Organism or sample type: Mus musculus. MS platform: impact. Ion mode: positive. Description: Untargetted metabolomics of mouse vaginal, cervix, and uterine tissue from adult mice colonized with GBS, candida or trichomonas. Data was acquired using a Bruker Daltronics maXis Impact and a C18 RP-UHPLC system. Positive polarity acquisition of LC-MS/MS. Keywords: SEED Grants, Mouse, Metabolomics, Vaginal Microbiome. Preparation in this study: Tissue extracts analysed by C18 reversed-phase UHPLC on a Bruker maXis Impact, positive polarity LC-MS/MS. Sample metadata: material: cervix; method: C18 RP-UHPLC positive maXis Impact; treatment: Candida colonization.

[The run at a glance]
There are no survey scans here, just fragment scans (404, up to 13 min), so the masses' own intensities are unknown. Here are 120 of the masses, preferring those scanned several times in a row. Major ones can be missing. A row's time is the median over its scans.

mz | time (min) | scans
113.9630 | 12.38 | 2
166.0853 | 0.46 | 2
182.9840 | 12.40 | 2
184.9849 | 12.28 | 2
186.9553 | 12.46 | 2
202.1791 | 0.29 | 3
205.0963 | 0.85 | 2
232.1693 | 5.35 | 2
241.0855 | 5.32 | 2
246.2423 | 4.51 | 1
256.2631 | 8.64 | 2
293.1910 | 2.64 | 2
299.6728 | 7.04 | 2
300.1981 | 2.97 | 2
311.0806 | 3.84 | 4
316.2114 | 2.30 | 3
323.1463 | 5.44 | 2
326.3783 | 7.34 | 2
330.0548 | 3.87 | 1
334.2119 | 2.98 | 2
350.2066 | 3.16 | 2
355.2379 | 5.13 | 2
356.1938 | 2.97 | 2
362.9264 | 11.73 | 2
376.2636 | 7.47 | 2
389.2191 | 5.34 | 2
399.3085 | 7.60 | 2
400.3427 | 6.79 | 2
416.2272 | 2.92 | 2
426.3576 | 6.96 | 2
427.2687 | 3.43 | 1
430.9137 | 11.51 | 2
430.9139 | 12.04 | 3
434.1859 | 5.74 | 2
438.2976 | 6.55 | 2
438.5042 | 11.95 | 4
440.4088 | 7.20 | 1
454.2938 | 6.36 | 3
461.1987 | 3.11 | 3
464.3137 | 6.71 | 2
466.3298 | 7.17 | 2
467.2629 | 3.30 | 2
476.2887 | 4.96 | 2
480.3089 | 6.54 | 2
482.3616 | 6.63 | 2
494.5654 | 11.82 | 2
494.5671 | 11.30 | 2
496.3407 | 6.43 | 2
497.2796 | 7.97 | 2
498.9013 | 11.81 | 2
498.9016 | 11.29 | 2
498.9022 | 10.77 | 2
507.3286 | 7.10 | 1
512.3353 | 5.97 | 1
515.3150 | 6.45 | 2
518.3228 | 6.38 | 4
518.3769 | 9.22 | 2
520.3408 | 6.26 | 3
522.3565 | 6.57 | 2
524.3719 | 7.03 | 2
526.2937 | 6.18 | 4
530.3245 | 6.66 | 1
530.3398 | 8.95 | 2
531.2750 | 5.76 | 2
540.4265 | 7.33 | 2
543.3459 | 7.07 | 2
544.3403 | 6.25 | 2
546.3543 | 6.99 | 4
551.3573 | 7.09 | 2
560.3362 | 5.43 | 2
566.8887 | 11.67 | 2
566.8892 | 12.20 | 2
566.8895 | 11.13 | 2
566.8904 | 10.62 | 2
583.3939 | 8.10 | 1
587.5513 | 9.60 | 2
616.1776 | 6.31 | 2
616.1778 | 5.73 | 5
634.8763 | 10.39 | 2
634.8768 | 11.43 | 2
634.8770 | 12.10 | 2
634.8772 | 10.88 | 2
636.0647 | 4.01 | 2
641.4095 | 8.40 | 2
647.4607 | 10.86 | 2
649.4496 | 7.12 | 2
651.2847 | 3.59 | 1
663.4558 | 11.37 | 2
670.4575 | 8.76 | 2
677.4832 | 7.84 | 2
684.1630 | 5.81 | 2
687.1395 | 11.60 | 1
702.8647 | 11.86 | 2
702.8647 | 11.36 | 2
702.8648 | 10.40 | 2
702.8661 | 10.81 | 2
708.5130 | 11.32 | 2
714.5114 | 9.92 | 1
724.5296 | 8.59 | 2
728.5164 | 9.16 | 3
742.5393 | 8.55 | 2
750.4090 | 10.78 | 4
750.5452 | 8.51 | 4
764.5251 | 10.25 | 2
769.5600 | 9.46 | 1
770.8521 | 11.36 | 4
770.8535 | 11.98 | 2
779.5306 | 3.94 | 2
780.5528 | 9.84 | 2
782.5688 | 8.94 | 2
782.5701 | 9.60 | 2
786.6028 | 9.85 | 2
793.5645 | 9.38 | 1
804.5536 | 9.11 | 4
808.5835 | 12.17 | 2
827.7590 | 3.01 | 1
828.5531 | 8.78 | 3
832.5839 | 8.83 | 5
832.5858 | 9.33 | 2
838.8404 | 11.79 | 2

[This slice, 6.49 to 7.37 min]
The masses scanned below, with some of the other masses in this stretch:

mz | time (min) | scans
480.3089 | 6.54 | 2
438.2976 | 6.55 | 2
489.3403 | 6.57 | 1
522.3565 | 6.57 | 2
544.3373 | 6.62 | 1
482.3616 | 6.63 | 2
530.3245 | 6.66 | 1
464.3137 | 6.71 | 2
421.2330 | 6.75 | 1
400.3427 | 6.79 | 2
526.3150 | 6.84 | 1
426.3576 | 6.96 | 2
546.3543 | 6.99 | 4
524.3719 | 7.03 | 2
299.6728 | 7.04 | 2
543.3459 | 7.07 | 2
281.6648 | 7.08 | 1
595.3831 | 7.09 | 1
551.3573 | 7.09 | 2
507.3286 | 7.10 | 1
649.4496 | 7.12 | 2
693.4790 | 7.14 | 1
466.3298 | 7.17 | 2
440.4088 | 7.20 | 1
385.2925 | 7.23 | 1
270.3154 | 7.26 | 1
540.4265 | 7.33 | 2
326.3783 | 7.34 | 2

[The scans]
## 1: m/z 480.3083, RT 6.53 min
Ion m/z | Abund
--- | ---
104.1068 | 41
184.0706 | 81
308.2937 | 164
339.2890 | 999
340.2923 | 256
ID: Composition C23H47NO7P+; not identified further.
Assigned peaks: 339.2890 C21H39O3+ (loss of C2H8NO4P); 308.2937 C20H38NO+ (loss of C3H9O6P); 104.1068 C5H14NO+

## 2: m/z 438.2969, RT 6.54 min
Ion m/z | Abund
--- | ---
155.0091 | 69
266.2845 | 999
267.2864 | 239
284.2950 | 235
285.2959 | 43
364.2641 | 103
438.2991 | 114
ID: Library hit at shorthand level: LPE O-16:1 | C21H44NO6P | [M+H]+.
Assigned peaks: 438.2991 C21H45NO6P+ (precursor); 284.2950 C18H38NO+ (loss of C3H7O5P); 266.2845 C18H36N+ (loss of C3H9O6P); 155.0091 C3H8O5P+

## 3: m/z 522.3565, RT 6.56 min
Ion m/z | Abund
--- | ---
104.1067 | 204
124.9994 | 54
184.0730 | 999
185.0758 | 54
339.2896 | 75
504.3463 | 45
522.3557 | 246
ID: Level 3: LPC 18:1 | C26H52NO7P | [M+H]+. Double-bond position and branching are not determined.
Assigned peaks: 522.3557 C26H53NO7P+ (precursor); 504.3463 C26H51NO6P+ (loss of H2O); 339.2896 C21H39O3+ (loss of C5H14NO4P); 184.0730 C5H15NO4P+; 124.9994 C2H6O4P+; 104.1067 C5H14NO+

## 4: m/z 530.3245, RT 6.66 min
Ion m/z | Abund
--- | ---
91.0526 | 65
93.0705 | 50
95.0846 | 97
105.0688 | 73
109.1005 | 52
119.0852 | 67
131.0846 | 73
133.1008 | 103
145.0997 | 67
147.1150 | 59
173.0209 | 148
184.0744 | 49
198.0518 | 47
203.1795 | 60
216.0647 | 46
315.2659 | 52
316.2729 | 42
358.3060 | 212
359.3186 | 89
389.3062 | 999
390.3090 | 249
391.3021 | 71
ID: Fragments are those of a lysophosphatidylethanolamine. Mass fits LPE 22:4, C27H48NO7P, as [M+H]+. Double-bond position and branching are not determined.
Assigned peaks: 389.3062 C25H41O3+ (loss of C2H8NO4P); 315.2659 C22H35O+; 216.0647 C12H10NO3+; 203.1795 C15H23+; 198.0518 C5H13NO5P+; 173.0209 C3H10O6P+; 145.0997 C11H13+; 133.1008 C10H13+; 131.0846 C10H11+; 119.0852 C9H11+; 109.1005 C8H13+; 105.0688 C8H9+; 95.0846 C7H11+; 93.0705 C7H9+

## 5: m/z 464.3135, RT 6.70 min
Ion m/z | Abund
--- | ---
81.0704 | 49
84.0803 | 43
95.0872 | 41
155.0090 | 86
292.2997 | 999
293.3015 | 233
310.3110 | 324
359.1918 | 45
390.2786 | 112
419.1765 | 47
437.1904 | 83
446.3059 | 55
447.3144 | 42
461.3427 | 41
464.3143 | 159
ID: C23H47NO6P+; most likely C23H46NO6P as [M+H]+. No structure assigned.
Structure candidates for C23H46NO6P [M+H]+, most likely first: CCCCCC=CCC=CCCCCCCCCNCCOP(=O)(O)OCC(O)CO (in silico): 0.14; none of these: 0.86
Assigned peaks: 464.3143 C23H47NO6P+ (precursor); 310.3110 C20H40NO+ (loss of C3H7O5P); 292.2997 C20H38N+ (loss of C3H9O6P); 155.0090 C3H8O5P+; 84.0803 C5H10N+; 81.0704 C6H9+

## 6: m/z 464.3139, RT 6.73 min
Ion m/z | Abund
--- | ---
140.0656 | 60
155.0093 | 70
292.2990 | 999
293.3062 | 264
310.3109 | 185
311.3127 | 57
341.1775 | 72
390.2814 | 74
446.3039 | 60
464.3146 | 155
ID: C23H47NO6P+; most likely C23H46NO6P as [M+H]+. No structure assigned.
Structure candidates for C23H46NO6P [M+H]+, most likely first: CCCCCC=CCC=CCCCCCCCCNCCOP(=O)(O)OCC(O)CO (in silico): 0.14; none of these: 0.86
Assigned peaks: 464.3146 C23H47NO6P+ (precursor); 446.3039 C23H45NO5P+ (loss of H2O); 310.3109 C20H40NO+ (loss of C3H7O5P); 292.2990 C20H38N+ (loss of C3H9O6P); 155.0093 C3H8O5P+

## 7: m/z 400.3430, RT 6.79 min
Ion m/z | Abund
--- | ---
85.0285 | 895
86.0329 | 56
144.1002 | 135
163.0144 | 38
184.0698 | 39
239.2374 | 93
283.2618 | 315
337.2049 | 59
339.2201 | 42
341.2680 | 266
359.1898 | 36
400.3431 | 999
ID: acylcarnitine; CAR 16:0; C23H45NO4; [M+H]+.
Assigned peaks: 400.3431 C23H46NO4+ (precursor); 341.2680 C20H37O4+ (loss of C3H9N); 283.2618 C18H35O2+ (loss of C5H11NO2); 239.2374 C16H31O+ (loss of C7H15NO3); 85.0285 C4H5O2+

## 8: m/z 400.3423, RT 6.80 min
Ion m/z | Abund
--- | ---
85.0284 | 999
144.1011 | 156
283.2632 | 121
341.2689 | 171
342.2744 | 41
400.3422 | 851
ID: Fragments are those of a acylcarnitine. Mass fits CAR 16:0, C23H45NO4, as [M+H]+. The spectrum gives chain length, not branching or attachment site.
Assigned peaks: 400.3422 C23H46NO4+ (precursor); 341.2689 C20H37O4+ (loss of C3H9N); 283.2632 C18H35O2+ (loss of C5H11NO2); 144.1011 C7H14NO2+; 85.0284 C4H5O2+

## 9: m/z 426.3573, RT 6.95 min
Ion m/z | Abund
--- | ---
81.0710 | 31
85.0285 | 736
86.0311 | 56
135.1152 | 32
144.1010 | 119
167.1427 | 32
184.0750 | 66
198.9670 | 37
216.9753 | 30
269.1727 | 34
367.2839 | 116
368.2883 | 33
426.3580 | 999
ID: Level 3: CAR 18:1 | C25H47NO4 | [M+H]+. Double-bond position and branching are not determined.
Assigned peaks: 426.3580 C25H48NO4+ (precursor); 367.2839 C22H39O4+ (loss of C3H9N); 269.1727 C15H25O4+ (loss of C10H23N); 167.1427 C11H19O+; 144.1010 C7H14NO2+; 85.0285 C4H5O2+

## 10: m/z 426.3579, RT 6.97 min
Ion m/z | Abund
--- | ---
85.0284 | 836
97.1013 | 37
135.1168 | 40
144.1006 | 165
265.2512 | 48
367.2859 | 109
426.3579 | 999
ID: C25H47NO4, seen as [M+H]+: CAR 18:1. The chain is known only by its carbons and double bonds.
Assigned peaks: 426.3579 C25H48NO4+ (precursor); 265.2512 C18H33O+ (loss of C7H15NO3); 144.1006 C7H14NO2+; 135.1168 C10H15+; 85.0284 C4H5O2+

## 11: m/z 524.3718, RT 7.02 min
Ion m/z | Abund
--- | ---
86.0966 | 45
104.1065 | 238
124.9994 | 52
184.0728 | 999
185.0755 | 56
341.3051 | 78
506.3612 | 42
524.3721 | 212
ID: LPC 18:0, C26H54NO7P, [M+H]+; lysophosphatidylcholine by its class-specific fragments.
Assigned peaks: 524.3721 C26H55NO7P+ (precursor); 506.3612 C26H53NO6P+ (loss of H2O); 341.3051 C21H41O3+ (loss of C5H14NO4P); 184.0728 C5H15NO4P+; 124.9994 C2H6O4P+; 104.1065 C5H14NO+; 86.0966 C5H12N+

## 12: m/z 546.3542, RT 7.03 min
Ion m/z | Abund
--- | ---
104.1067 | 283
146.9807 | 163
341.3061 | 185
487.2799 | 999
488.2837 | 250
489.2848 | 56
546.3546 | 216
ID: Appears at about the same time as scan 11, and the two masses fit one molecule, C26H54NO7P, as [M+H]+ there and [M+Na]+ here. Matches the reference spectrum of LPC 18:0: C26H54NO7P, ion [M+Na]+.
Assigned peaks: 487.2799 C23H45NaO7P+ (loss of C3H9N); 146.9807 C2H5NaO4P+; 104.1067 C5H14NO+

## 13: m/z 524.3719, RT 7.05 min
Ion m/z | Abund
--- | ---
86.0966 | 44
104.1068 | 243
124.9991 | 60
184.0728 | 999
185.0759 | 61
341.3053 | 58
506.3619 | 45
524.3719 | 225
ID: Lipid: LPC 18:0 (C26H54NO7P, [M+H]+).
Assigned peaks: 524.3719 C26H55NO7P+ (precursor); 506.3619 C26H53NO6P+ (loss of H2O); 341.3053 C21H41O3+ (loss of C5H14NO4P); 184.0728 C5H15NO4P+; 124.9991 C2H6O4P+; 104.1068 C5H14NO+; 86.0966 C5H12N+

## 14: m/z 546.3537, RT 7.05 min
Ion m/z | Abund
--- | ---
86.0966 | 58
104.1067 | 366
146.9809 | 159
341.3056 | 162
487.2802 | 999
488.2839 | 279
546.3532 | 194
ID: Comes out with scan 11, and the two masses fit one molecule, C26H54NO7P, as [M+H]+ there and [M+Na]+ here. LPC 18:0, C26H54NO7P, [M+Na]+ (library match). The spectrum gives chain length, not branching or attachment site.
Assigned peaks: 546.3532 C26H54NNaO7P+ (precursor); 487.2802 C23H45NaO7P+ (loss of C3H9N); 341.3056 C21H41O3+; 146.9809 C2H5NaO4P+; 104.1067 C5H14NO+; 86.0966 C5H12N+

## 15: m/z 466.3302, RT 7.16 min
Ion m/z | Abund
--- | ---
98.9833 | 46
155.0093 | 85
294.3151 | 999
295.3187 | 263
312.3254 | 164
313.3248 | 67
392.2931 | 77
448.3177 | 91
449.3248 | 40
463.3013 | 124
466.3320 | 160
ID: C23H49NO6P+; most likely C23H48NO6P as [M+H]+. No structure assigned.
Structure candidates for C23H48NO6P [M+H]+, most likely first: CCCCCCCCC=CCCCCCCCCNCCOP(=O)(O)OCC(O)CO (in silico): 0.09; none of these: 0.91
Assigned peaks: 466.3320 C23H49NO6P+ (precursor); 448.3177 C23H47NO5P+ (loss of H2O); 392.2931 C20H43NO4P+ (loss of C3H6O2); 312.3254 C20H42NO+ (loss of C3H7O5P); 294.3151 C20H40N+ (loss of C3H9O6P); 155.0093 C3H8O5P+; 98.9833 H4O4P+

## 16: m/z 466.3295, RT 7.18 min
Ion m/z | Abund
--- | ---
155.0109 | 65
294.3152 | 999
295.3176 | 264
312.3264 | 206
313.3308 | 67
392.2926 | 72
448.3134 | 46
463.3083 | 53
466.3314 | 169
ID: C23H49NO6P+; most likely C23H48NO6P as [M+H]+. No structure assigned. Likely class: Glycerophospholipids.
Structure candidates for C23H48NO6P [M+H]+, most likely first: CCCCCCCCC=CCCCCCCCCNCCOP(=O)(O)OCC(O)CO (in silico): 0.09; none of these: 0.91
Assigned peaks: 466.3314 C23H49NO6P+ (precursor); 392.2926 C20H43NO4P+ (loss of C3H6O2); 312.3264 C20H42NO+ (loss of C3H7O5P); 294.3152 C20H40N+ (loss of C3H9O6P); 155.0109 C3H8O5P+

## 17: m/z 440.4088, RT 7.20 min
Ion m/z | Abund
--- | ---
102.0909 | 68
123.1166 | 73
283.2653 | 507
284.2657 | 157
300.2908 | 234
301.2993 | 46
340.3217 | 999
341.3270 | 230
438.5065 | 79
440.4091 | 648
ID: C27H54NO3+; most likely C27H53NO3 as [M+H]+. No structure assigned.
Structure candidates for C27H53NO3 [M+H]+, most likely first: CCCCCCCCCCCCCCCC(=O)OCCN1C(C)(C)CC(O)CC1(C)C (in silico): 0.20; none of these: 0.80
Assigned peaks: 440.4091 C27H54NO3+ (precursor); 340.3217 C21H42NO2+ (loss of C6H12O); 300.2908 C18H38NO2+ (loss of C9H16O); 123.1166 C9H15+; 102.0909 C5H12NO+

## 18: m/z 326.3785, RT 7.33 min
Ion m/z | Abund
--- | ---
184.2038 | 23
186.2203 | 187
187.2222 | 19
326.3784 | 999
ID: Didecyl-dimethylammonium, CCCCCCCCCC[N+](C)(C)CCCCCCCCCC or a close isomer (C22H48N, [M]+).
Assigned peaks: 326.3784 C22H48N+ (precursor); 186.2203 C12H28N+ (loss of C10H20)

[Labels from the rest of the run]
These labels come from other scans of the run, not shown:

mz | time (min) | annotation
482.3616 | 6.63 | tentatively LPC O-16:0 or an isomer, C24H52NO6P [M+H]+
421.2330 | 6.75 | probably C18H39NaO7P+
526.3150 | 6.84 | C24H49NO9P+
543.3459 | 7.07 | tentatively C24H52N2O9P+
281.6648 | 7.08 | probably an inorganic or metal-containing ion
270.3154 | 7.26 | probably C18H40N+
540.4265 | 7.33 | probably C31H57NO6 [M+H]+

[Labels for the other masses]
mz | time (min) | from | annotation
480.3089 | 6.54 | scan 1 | C23H47NO7P+
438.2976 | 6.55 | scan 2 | putatively LPE O-16:1, C21H44NO6P [M+H]+
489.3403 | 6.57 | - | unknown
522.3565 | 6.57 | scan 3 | LPC 18:1, C26H52NO7P [M+H]+
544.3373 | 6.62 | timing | probably [M+Na]+ of the molecule that gives 522.3565 (LPC 18:1)
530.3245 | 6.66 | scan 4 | LPE 22:4, C27H48NO7P [M+H]+
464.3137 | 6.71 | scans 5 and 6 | probably C23H46NO6P [M+H]+
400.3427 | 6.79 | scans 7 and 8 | CAR 16:0, C23H45NO4 [M+H]+
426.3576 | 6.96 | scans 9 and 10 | CAR 18:1, C25H47NO4 [M+H]+
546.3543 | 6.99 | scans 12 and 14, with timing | probably [M+Na]+ of the molecule that gives 524.3719 (LPC 18:0)
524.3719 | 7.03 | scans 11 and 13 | LPC 18:0, C26H54NO7P [M+H]+
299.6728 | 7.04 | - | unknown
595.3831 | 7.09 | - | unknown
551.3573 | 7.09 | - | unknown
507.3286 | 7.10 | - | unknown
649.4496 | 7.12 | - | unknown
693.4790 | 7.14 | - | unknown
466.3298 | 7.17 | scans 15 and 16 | probably C23H48NO6P [M+H]+
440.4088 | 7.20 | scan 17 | probably C27H53NO3 [M+H]+
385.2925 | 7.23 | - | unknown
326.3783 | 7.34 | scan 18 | Didecyl-dimethylammonium or an isomer, C22H48N [M]+, usually a lab contaminant

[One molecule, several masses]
- At 6.57 min, 2 masses probably come from one molecule, LPC 18:1 (C26H52NO7P): 522.3565 [M+H]+ and 544.3373 [M+Na]+.
- At 7.03 min, 2 masses probably come from one molecule, LPC 18:0 (C26H54NO7P): 524.3719 [M+H]+ and 546.3543 [M+Na]+.